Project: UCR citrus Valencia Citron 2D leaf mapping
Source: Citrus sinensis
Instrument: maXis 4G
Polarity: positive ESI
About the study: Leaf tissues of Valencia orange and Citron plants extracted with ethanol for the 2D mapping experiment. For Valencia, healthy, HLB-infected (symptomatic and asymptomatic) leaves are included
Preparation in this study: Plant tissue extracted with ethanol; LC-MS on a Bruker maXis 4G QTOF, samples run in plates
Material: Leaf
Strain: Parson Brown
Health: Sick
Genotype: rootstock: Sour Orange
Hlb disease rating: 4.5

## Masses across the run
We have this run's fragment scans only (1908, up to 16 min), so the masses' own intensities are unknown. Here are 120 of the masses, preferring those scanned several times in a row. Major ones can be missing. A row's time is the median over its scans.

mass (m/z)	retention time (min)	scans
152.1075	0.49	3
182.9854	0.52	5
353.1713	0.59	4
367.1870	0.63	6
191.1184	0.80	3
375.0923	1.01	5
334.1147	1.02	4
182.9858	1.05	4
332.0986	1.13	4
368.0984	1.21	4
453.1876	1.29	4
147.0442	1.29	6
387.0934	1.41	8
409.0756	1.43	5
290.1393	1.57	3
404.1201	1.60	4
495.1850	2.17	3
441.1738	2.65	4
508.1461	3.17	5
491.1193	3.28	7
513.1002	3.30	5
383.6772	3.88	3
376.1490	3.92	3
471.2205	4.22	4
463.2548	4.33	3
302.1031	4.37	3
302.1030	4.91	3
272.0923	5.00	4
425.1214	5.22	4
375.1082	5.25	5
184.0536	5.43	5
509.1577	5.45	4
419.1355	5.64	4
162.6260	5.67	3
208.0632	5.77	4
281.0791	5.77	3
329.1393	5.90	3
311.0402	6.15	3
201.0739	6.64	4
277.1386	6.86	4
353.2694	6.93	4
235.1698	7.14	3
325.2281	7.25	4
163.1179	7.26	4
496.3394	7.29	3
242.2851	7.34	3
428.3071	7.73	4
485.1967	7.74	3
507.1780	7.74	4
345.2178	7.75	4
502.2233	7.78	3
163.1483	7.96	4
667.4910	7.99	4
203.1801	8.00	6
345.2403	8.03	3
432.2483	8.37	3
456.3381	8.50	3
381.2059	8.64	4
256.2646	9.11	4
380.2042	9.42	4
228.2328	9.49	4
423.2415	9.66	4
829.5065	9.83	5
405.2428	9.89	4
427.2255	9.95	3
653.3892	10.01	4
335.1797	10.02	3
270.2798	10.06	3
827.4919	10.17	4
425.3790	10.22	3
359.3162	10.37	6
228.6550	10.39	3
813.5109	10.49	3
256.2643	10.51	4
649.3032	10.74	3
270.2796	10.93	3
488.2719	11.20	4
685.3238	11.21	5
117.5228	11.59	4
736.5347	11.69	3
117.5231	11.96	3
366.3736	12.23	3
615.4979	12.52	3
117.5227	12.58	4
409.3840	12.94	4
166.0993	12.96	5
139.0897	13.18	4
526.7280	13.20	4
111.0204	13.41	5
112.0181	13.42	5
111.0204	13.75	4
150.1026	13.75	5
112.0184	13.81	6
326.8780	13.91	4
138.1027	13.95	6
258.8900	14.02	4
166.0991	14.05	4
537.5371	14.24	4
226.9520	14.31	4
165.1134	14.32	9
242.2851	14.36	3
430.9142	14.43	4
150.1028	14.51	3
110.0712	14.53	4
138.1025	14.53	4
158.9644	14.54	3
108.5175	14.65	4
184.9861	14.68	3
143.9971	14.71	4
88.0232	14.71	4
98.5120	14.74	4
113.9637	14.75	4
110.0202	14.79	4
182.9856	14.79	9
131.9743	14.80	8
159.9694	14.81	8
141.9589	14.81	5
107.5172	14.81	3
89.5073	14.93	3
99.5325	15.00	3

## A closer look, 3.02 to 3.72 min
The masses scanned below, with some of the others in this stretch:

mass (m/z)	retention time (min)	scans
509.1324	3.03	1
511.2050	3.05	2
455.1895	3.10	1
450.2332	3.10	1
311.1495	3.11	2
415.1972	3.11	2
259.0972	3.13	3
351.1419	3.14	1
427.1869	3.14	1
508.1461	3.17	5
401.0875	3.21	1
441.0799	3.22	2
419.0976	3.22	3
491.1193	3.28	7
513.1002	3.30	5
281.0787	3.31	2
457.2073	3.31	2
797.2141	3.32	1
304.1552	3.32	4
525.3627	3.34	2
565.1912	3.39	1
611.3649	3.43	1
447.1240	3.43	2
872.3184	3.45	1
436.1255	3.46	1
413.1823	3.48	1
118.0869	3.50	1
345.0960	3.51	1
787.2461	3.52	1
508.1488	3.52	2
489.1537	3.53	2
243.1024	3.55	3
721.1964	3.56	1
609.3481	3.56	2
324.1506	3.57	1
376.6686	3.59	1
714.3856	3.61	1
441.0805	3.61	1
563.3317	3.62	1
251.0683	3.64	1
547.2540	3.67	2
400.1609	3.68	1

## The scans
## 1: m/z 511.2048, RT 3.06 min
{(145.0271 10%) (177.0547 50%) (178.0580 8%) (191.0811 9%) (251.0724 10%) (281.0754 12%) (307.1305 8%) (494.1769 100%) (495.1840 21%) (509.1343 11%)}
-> Losses from the precursor: NH3 to 494.1769. Tentative formulas, best first: C25H32N2NaO8+, score 0.30; C22H31N4O10+, score 0.16. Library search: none.

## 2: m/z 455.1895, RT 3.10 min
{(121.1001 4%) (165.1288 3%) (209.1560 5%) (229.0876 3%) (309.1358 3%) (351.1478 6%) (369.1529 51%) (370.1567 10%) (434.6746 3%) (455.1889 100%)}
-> Ion formula probably C20H32NaO10+.
Fragment ions: 165.1288 C11H17O+; 229.0876 C14H13O3+; 309.1358 C16H21O6+; 455.1889 C20H32NaO10+ (precursor)

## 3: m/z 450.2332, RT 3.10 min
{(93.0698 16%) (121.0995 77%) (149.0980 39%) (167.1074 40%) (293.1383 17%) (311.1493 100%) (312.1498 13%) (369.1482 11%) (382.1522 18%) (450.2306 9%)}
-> Ion formula probably C20H36NO10+. This ion alone may not settle the call. Some main peaks are unassigned, so the spectrum may be mixed.

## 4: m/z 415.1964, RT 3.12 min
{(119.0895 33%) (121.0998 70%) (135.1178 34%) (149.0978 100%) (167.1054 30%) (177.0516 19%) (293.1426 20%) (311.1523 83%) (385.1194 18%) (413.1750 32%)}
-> The ion is C20H31O9+. A better scan would help confirm this. Some main peaks are unassigned, so the spectrum may be mixed.

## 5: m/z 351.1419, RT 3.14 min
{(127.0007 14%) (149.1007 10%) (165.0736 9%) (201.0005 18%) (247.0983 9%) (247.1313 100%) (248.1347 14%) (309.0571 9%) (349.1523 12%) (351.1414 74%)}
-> Ion formula probably C16H24NaO7+. This ion alone may not settle the call.
Fragment ions: 127.0007 C3H4NaO4+; 201.0005 C5H6NaO7+; 247.0983 C14H15O4+; 351.1414 C16H24NaO7+ (precursor)

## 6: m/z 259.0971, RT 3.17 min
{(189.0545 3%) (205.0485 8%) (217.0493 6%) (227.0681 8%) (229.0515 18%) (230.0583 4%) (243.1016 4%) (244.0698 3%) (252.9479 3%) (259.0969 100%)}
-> C15H15O4+; most likely C15H14O4 as [M+H]+. No structure assigned.
Fragment ions: 189.0545 C11H9O3+ (loss of C4H6O); 205.0485 C11H9O4+ (loss of C4H6); 217.0493 C12H9O4+ (loss of C3H6); 229.0515 C13H9O4+ (loss of C2H6); 259.0969 C15H15O4+ (precursor)
Possible structures for C15H14O4 [M+H]+ (probability): Xanthoxyletin, COc1c2c(cc3oc(=O)ccc13)OC(C)(C)C=C2, p=0.24; 5-Methoxyseselin, COc1cc2c(c3oc(=O)ccc13)C=CC(C)(C)O2, p=0.07; not listed, p=0.69

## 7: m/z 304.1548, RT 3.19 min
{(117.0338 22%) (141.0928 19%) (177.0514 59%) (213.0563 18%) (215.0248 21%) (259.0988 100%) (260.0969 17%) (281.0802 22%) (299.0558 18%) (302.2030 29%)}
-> Ion formula probably C17H22NO4+. Some main peaks are unassigned, so the spectrum may be mixed.

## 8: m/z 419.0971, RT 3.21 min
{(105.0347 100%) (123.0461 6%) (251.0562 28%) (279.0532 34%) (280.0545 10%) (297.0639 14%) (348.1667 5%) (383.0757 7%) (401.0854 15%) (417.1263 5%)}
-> Ion formula probably C20H19O10+. A better scan would help confirm this.
Fragment ions: 105.0347 C7H5O+; 251.0562 C12H11O6+; 383.0757 C20H15O8+ (loss of 2 H2O); 401.0854 C20H17O9+ (loss of H2O)

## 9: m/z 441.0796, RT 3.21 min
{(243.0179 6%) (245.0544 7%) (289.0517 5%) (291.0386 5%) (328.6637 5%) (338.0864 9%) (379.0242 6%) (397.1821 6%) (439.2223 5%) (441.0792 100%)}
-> The ion is C20H18NaO10+. This ion alone may not settle the call.

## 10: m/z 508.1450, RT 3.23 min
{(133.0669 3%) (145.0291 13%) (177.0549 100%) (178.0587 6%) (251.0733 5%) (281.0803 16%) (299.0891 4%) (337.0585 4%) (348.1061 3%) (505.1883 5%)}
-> Ion formula probably C23H26NO12+.
Fragment ions: 145.0291 C9H5O2+; 177.0549 C10H9O3+; 281.0803 C17H13O4+; 299.0891 C17H15O5+

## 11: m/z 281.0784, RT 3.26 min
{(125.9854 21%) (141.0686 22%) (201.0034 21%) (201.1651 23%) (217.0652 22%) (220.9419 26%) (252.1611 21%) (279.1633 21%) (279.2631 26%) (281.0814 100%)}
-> The ion is C15H14NaO4+. This ion alone may not settle the call. Some main peaks are unassigned, so the spectrum may be mixed.

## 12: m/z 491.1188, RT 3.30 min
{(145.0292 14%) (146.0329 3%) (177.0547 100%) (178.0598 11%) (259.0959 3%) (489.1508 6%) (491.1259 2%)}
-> C23H23O12+; most likely C23H22O12 as [M+H]+. No structure assigned. Likely class: Cinnamic acids and derivatives.
Fragment ions: 145.0292 C9H5O2+; 177.0547 C10H9O3+

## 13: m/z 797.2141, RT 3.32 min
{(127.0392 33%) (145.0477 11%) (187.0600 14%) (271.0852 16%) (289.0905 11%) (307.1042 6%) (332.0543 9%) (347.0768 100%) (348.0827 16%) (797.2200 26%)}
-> C35H41O21+; most likely C35H40O21 as [M+H]+. No structure assigned.
Fragment ions: 127.0392 C6H7O3+; 187.0600 C8H11O5+; 289.0905 C12H17O8+; 307.1042 C12H19O9+; 347.0768 C17H15O8+; 797.2200 C35H41O21+ (precursor)

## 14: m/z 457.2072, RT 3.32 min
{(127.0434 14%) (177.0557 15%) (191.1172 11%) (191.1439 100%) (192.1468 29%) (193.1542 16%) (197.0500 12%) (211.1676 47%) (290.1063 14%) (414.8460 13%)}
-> C22H33O10+; most likely C22H32O10 as [M+H]+. No structure assigned. A better scan would help confirm this.
Fragment ions: 177.0557 C10H9O3+; 191.1439 C13H19O+; 211.1676 C13H23O2+
Possible structures for C22H32O10 [M+H]+ (probability): CC1=CC(=O)CC(C)(C)C1C=CC(C)OC1OC(COC(=O)CC(=O)O)C(O)C(O)C1O (in silico), p=0.12; not listed, p=0.88

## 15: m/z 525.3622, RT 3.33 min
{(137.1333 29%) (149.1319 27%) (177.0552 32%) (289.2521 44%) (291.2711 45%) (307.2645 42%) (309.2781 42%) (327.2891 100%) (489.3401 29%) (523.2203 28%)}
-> C26H53O10+; most likely C26H52O10 as [M+H]+. No structure assigned.

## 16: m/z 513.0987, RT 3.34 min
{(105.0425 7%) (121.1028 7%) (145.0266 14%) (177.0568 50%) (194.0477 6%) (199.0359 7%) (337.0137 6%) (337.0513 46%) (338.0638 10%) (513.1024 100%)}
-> Elutes with scan 12, and together they fit one molecule, C23H22O12, as [M+H]+ there and [M+Na]+ here. The ion is then C23H22NaO12+.

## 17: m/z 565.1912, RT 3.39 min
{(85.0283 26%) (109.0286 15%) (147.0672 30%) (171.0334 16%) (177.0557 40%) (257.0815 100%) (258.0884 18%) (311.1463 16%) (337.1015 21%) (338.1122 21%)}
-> Ion formula probably C27H33O13+.
Fragment ions: 85.0283 C4H5O2+; 109.0286 C6H5O2+; 177.0557 C10H9O3+; 257.0815 C15H13O4+; 311.1463 C16H23O6+
Possible structures for C27H32O13 [M+H]+ (probability): Pinocembrin 7-rhamnosylglucoside, CC1OC(OC2C(Oc3cc(O)c4c(c3)OC(c3ccccc3)CC4=O)OC(CO)C(O)C2O)C(O)C(O)C1O, p=0.20; CC1OC(OCC2OC(Oc3cc(O)c4c(c3)OC(c3ccccc3)CC4=O)C(O)C(O)C2O)C(O)C(O)C1O, p=0.17; CC1OC(OC2C(O)C(CO)OC(Oc3cc(O)c4c(c3)OC(c3ccccc3)CC4=O)C2O)C(O)C(O)C1O, p=0.04; CC1OC(OC2C(Oc3ccc(C4CC(=O)c5c(O)cc(O)cc5O4)cc3)OC(C)C(O)C2O)C(O)C(O)C1O, p=0.03; not listed, p=0.56

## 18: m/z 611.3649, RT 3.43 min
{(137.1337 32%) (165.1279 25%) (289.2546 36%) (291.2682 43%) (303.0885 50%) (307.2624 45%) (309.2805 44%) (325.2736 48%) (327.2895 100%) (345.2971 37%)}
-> Low-mass fragments fit 137.1337 C10H17+. No confident formula. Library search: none.

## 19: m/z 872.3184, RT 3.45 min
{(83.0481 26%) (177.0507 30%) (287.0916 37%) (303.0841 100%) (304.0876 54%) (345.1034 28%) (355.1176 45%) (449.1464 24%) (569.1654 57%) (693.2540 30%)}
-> Ion formula probably C39H54NO21+. This ion alone may not settle the call.
Fragment ions: 83.0481 C5H7O+; 287.0916 C16H15O5+; 303.0841 C16H15O6+; 304.0876 C8H18NO11+; 345.1034 C11H21O12+; 355.1176 C20H19O6+; 693.2540 C37H41O13+

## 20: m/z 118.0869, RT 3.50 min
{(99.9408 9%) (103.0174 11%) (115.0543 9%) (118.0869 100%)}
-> Ion formula probably C5H12NO2+.

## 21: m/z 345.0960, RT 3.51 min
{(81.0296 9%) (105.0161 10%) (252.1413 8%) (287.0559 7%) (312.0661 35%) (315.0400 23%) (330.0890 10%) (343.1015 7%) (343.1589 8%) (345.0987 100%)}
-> Ion formula probably C18H17O7+.

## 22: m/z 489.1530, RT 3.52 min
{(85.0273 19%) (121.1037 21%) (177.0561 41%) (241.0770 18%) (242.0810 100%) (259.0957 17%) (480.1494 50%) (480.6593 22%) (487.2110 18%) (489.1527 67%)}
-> No confident formula. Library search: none.

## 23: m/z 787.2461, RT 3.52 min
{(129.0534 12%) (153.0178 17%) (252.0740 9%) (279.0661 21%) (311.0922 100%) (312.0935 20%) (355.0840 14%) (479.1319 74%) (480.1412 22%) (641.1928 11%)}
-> Ion formula probably C38H43O18+.
Fragment ions: 129.0534 C6H9O3+; 153.0178 C7H5O4+; 279.0661 C17H11O4+; 311.0922 C18H15O5+; 355.0840 C19H15O7+; 479.1319 C26H23O9+; 641.1928 C32H33O14+

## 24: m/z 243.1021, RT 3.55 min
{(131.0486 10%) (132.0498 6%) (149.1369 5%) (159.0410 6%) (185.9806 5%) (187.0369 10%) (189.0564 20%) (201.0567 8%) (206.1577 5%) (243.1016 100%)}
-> Ion formula probably C15H15O3+.

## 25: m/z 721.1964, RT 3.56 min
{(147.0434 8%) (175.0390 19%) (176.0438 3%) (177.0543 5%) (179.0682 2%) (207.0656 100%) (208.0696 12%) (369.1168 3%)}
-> Ion formula probably C33H37O18+.
Fragment ions: 147.0434 C9H7O2+; 175.0390 C10H7O3+; 177.0543 C10H9O3+; 207.0656 C11H11O4+

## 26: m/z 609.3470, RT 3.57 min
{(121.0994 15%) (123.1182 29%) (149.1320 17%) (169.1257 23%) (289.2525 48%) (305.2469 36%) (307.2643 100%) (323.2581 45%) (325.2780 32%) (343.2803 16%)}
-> Ion formula probably C29H53O13+. This ion alone may not settle the call.
Fragment ions: 123.1182 C9H15+; 149.1320 C11H17+; 289.2525 C20H33O+; 305.2469 C20H33O2+; 307.2643 C20H35O2+; 323.2581 C20H35O3+

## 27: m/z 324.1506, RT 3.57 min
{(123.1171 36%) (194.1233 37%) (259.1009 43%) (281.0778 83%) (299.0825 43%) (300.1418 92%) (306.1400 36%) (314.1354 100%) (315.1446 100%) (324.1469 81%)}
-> Losses from the precursor: H2O to 306.1400. Low-mass fragments fit 123.1171 C9H15+. No confident formula. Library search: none.

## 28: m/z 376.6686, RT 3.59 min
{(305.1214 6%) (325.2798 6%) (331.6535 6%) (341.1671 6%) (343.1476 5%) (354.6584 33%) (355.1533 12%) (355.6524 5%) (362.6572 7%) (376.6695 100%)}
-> Likely inorganic or metal-containing ion. A better scan would help confirm this.

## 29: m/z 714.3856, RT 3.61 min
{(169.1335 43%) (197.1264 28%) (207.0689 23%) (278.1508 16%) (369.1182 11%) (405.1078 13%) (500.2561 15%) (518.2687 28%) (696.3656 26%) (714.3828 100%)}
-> C35H52N7O9+; most likely C35H51N7O9 as [M+H]+. No structure assigned. Likely class: Carboxylic acids and derivatives. A better scan would help confirm this.
Fragment ions: 169.1335 C9H17N2O+; 197.1264 C5H17N4O4+; 278.1508 C14H20N3O3+; 405.1078 C17H17N4O8+; 714.3828 C35H52N7O9+ (precursor)
Possible structures for C35H51N7O9 [M+H]+ (probability): CC(C)C1NC(=O)C2CCCN2C(=O)C(C(C)C)NC(=O)C2CCCN2C(=O)C(C(C)O)NC(=O)CNC(=O)C(Cc2ccc(O)cc2)NC1=O (in silico), p=0.17; not listed, p=0.83

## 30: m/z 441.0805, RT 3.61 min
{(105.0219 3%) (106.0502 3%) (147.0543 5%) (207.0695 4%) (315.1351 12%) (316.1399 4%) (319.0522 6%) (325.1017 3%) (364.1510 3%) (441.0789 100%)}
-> The ion is C20H18NaO10+. This ion alone may not settle the call.

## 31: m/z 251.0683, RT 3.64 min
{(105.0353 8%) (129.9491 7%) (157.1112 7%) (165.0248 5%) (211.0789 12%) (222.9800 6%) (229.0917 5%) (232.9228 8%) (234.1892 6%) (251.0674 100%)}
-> The ion is C14H12NaO3+. This ion alone may not settle the call.

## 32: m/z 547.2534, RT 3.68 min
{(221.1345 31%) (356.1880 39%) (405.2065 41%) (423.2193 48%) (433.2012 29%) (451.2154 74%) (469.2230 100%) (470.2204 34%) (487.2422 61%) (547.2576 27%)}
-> Ion formula probably C29H39O10+.
Fragment ions: 221.1345 C17H17+; 405.2065 C26H29O4+; 433.2012 C27H29O5+; 451.2154 C27H31O6+; 469.2230 C27H33O7+ (loss of C2H6O3); 547.2576 C29H39O10+ (precursor)

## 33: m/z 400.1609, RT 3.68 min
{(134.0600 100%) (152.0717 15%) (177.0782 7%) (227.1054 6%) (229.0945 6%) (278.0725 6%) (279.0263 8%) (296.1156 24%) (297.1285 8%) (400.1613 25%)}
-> Ion formula probably C18H26NO9+. A better scan would help confirm this.
Fragment ions: 134.0600 C8H8NO+; 152.0717 C8H10NO2+; 227.1054 C15H15O2+; 296.1156 C14H18NO6+; 400.1613 C18H26NO9+ (precursor)

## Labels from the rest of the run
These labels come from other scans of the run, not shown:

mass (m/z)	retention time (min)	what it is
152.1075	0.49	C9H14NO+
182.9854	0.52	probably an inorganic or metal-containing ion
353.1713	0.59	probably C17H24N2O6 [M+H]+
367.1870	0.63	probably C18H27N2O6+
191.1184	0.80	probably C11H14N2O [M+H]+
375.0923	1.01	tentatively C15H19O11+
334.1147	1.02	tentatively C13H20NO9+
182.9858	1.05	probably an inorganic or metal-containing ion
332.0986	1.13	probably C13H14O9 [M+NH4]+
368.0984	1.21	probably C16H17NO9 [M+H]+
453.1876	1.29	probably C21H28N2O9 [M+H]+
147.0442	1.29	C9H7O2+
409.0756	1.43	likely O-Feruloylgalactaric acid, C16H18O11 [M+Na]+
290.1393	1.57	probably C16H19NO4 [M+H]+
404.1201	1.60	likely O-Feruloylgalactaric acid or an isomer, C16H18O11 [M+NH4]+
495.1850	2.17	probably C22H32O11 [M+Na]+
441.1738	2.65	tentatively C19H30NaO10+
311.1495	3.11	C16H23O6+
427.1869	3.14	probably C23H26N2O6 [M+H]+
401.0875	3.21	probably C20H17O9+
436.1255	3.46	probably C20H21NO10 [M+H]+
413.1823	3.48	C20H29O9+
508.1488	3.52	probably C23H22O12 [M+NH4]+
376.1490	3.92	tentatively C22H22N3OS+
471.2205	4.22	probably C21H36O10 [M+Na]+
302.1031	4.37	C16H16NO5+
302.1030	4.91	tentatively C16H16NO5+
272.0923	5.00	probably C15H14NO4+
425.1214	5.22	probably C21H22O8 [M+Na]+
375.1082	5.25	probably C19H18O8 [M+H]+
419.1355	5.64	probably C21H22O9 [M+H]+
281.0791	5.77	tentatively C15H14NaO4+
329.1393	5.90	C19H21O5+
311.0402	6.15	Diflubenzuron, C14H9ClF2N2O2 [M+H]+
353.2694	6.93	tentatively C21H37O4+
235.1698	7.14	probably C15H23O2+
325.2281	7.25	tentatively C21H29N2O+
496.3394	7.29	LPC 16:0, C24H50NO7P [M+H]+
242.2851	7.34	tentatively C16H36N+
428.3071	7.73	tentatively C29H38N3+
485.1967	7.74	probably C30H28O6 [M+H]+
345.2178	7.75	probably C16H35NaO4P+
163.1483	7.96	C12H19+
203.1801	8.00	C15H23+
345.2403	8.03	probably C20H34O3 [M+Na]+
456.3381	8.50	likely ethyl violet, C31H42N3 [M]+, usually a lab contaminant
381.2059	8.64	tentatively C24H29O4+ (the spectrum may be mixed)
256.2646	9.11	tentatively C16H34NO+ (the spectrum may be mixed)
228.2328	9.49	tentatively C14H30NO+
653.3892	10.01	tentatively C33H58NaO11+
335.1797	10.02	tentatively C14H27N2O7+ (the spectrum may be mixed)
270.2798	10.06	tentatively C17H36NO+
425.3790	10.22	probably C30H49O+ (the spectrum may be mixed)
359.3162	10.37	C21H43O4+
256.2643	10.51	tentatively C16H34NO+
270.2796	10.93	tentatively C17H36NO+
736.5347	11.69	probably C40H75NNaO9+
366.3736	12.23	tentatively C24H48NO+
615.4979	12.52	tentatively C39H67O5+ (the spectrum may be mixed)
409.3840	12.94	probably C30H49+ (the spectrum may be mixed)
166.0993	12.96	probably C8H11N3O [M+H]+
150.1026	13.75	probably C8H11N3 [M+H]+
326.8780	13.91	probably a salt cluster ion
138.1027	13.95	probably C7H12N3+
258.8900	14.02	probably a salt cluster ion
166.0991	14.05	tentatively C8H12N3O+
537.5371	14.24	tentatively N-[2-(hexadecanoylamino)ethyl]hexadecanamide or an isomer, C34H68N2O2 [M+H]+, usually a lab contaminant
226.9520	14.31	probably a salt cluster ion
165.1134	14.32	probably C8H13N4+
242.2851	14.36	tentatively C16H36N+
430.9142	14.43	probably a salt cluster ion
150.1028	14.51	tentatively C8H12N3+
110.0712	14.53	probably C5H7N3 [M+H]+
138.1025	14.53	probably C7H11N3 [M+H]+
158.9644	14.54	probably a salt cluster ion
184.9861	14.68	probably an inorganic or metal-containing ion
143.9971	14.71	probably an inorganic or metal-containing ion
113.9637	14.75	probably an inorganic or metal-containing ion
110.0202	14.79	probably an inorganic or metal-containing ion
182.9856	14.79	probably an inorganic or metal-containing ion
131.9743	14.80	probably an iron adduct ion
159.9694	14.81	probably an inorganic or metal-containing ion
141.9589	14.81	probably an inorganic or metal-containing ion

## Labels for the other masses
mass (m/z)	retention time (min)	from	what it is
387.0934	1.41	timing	probably [M+H]+ of the molecule that gives 409.0756 (likely O-Feruloylgalactaric acid)
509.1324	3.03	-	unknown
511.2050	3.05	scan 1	unknown
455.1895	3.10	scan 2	tentatively C20H32NaO10+
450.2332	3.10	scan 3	tentatively C20H36NO10+ (the spectrum may be mixed)
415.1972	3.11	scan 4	probably C20H31O9+ (the spectrum may be mixed)
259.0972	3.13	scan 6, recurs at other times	probably C15H14O4 [M+H]+ (perhaps background, or a peak's tail)
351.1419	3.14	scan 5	tentatively C16H24NaO7+
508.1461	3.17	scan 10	tentatively C23H26NO12+
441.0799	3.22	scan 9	probably C20H18NaO10+
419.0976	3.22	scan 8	tentatively C20H19O10+
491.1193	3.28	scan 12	probably C23H22O12 [M+H]+
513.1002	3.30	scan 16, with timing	probably [M+Na]+ of the molecule that gives 491.1193 (C23H22O12)
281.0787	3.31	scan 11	probably C15H14NaO4+ (the spectrum may be mixed)
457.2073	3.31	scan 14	probably C22H32O10 [M+H]+
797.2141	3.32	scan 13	probably C35H40O21 [M+H]+
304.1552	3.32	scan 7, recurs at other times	tentatively C17H22NO4+ (the spectrum may be mixed) (perhaps background, or a peak's tail)
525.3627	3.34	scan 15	probably C26H52O10 [M+H]+
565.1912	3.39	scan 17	tentatively C27H33O13+
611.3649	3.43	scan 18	unknown
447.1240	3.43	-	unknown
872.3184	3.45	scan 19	tentatively C39H54NO21+
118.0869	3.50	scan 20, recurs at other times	tentatively C5H12NO2+ (perhaps background, or a peak's tail)
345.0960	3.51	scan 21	tentatively C18H17O7+
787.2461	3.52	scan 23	tentatively C38H43O18+
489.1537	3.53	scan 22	unknown
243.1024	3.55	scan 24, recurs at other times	tentatively C15H15O3+ (perhaps background, or a peak's tail)
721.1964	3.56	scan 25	tentatively C33H37O18+
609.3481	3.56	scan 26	tentatively C29H53O13+
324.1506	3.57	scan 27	unknown
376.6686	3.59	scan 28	probably an inorganic or metal-containing ion
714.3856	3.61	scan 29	probably C35H51N7O9 [M+H]+
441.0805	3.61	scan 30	probably C20H18NaO10+
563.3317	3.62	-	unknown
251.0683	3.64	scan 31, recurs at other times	probably C14H12NaO3+ (perhaps background, or a peak's tail)
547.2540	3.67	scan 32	tentatively C29H39O10+
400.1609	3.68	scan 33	tentatively C18H26NO9+
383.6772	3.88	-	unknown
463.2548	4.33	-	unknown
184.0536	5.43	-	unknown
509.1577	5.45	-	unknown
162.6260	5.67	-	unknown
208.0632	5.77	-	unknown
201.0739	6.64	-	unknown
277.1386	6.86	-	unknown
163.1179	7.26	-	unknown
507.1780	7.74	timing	probably [M+Na]+ of the molecule that gives 485.1967 (C30H28O6)
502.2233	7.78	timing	probably [M+NH4]+ of the molecule that gives 485.1967 (C30H28O6)
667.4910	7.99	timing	probably [2M+Na]+ of the molecule that gives 345.2403 (C20H34O3)
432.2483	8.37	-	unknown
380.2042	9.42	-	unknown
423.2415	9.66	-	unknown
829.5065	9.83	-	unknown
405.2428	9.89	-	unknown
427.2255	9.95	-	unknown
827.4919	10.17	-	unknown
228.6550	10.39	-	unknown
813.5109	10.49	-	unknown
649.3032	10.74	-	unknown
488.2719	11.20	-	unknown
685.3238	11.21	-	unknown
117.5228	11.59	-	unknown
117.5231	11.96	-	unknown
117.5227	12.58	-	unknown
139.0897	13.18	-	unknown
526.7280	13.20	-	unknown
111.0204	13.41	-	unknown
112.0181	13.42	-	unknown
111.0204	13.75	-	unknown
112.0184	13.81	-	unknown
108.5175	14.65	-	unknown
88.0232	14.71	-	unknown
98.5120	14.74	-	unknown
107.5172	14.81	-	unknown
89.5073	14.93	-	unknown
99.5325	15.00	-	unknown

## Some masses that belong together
- At 1.43 min, 2 masses probably come from one molecule, likely O-Feruloylgalactaric acid (C16H18O11): 409.0756 [M+Na]+ and 387.0934 [M+H]+.
- At 3.28 min, 2 masses probably come from one molecule, C23H22O12: 491.1193 [M+H]+ and 513.1002 [M+Na]+.
- At 7.74 min, 3 masses probably come from one molecule, C30H28O6: 485.1967 [M+H]+, 507.1780 [M+Na]+ and 502.2233 [M+NH4]+.
- At 8.03 min, 2 masses probably come from one molecule, C20H34O3: 345.2403 [M+Na]+ and 667.4910 [2M+Na]+.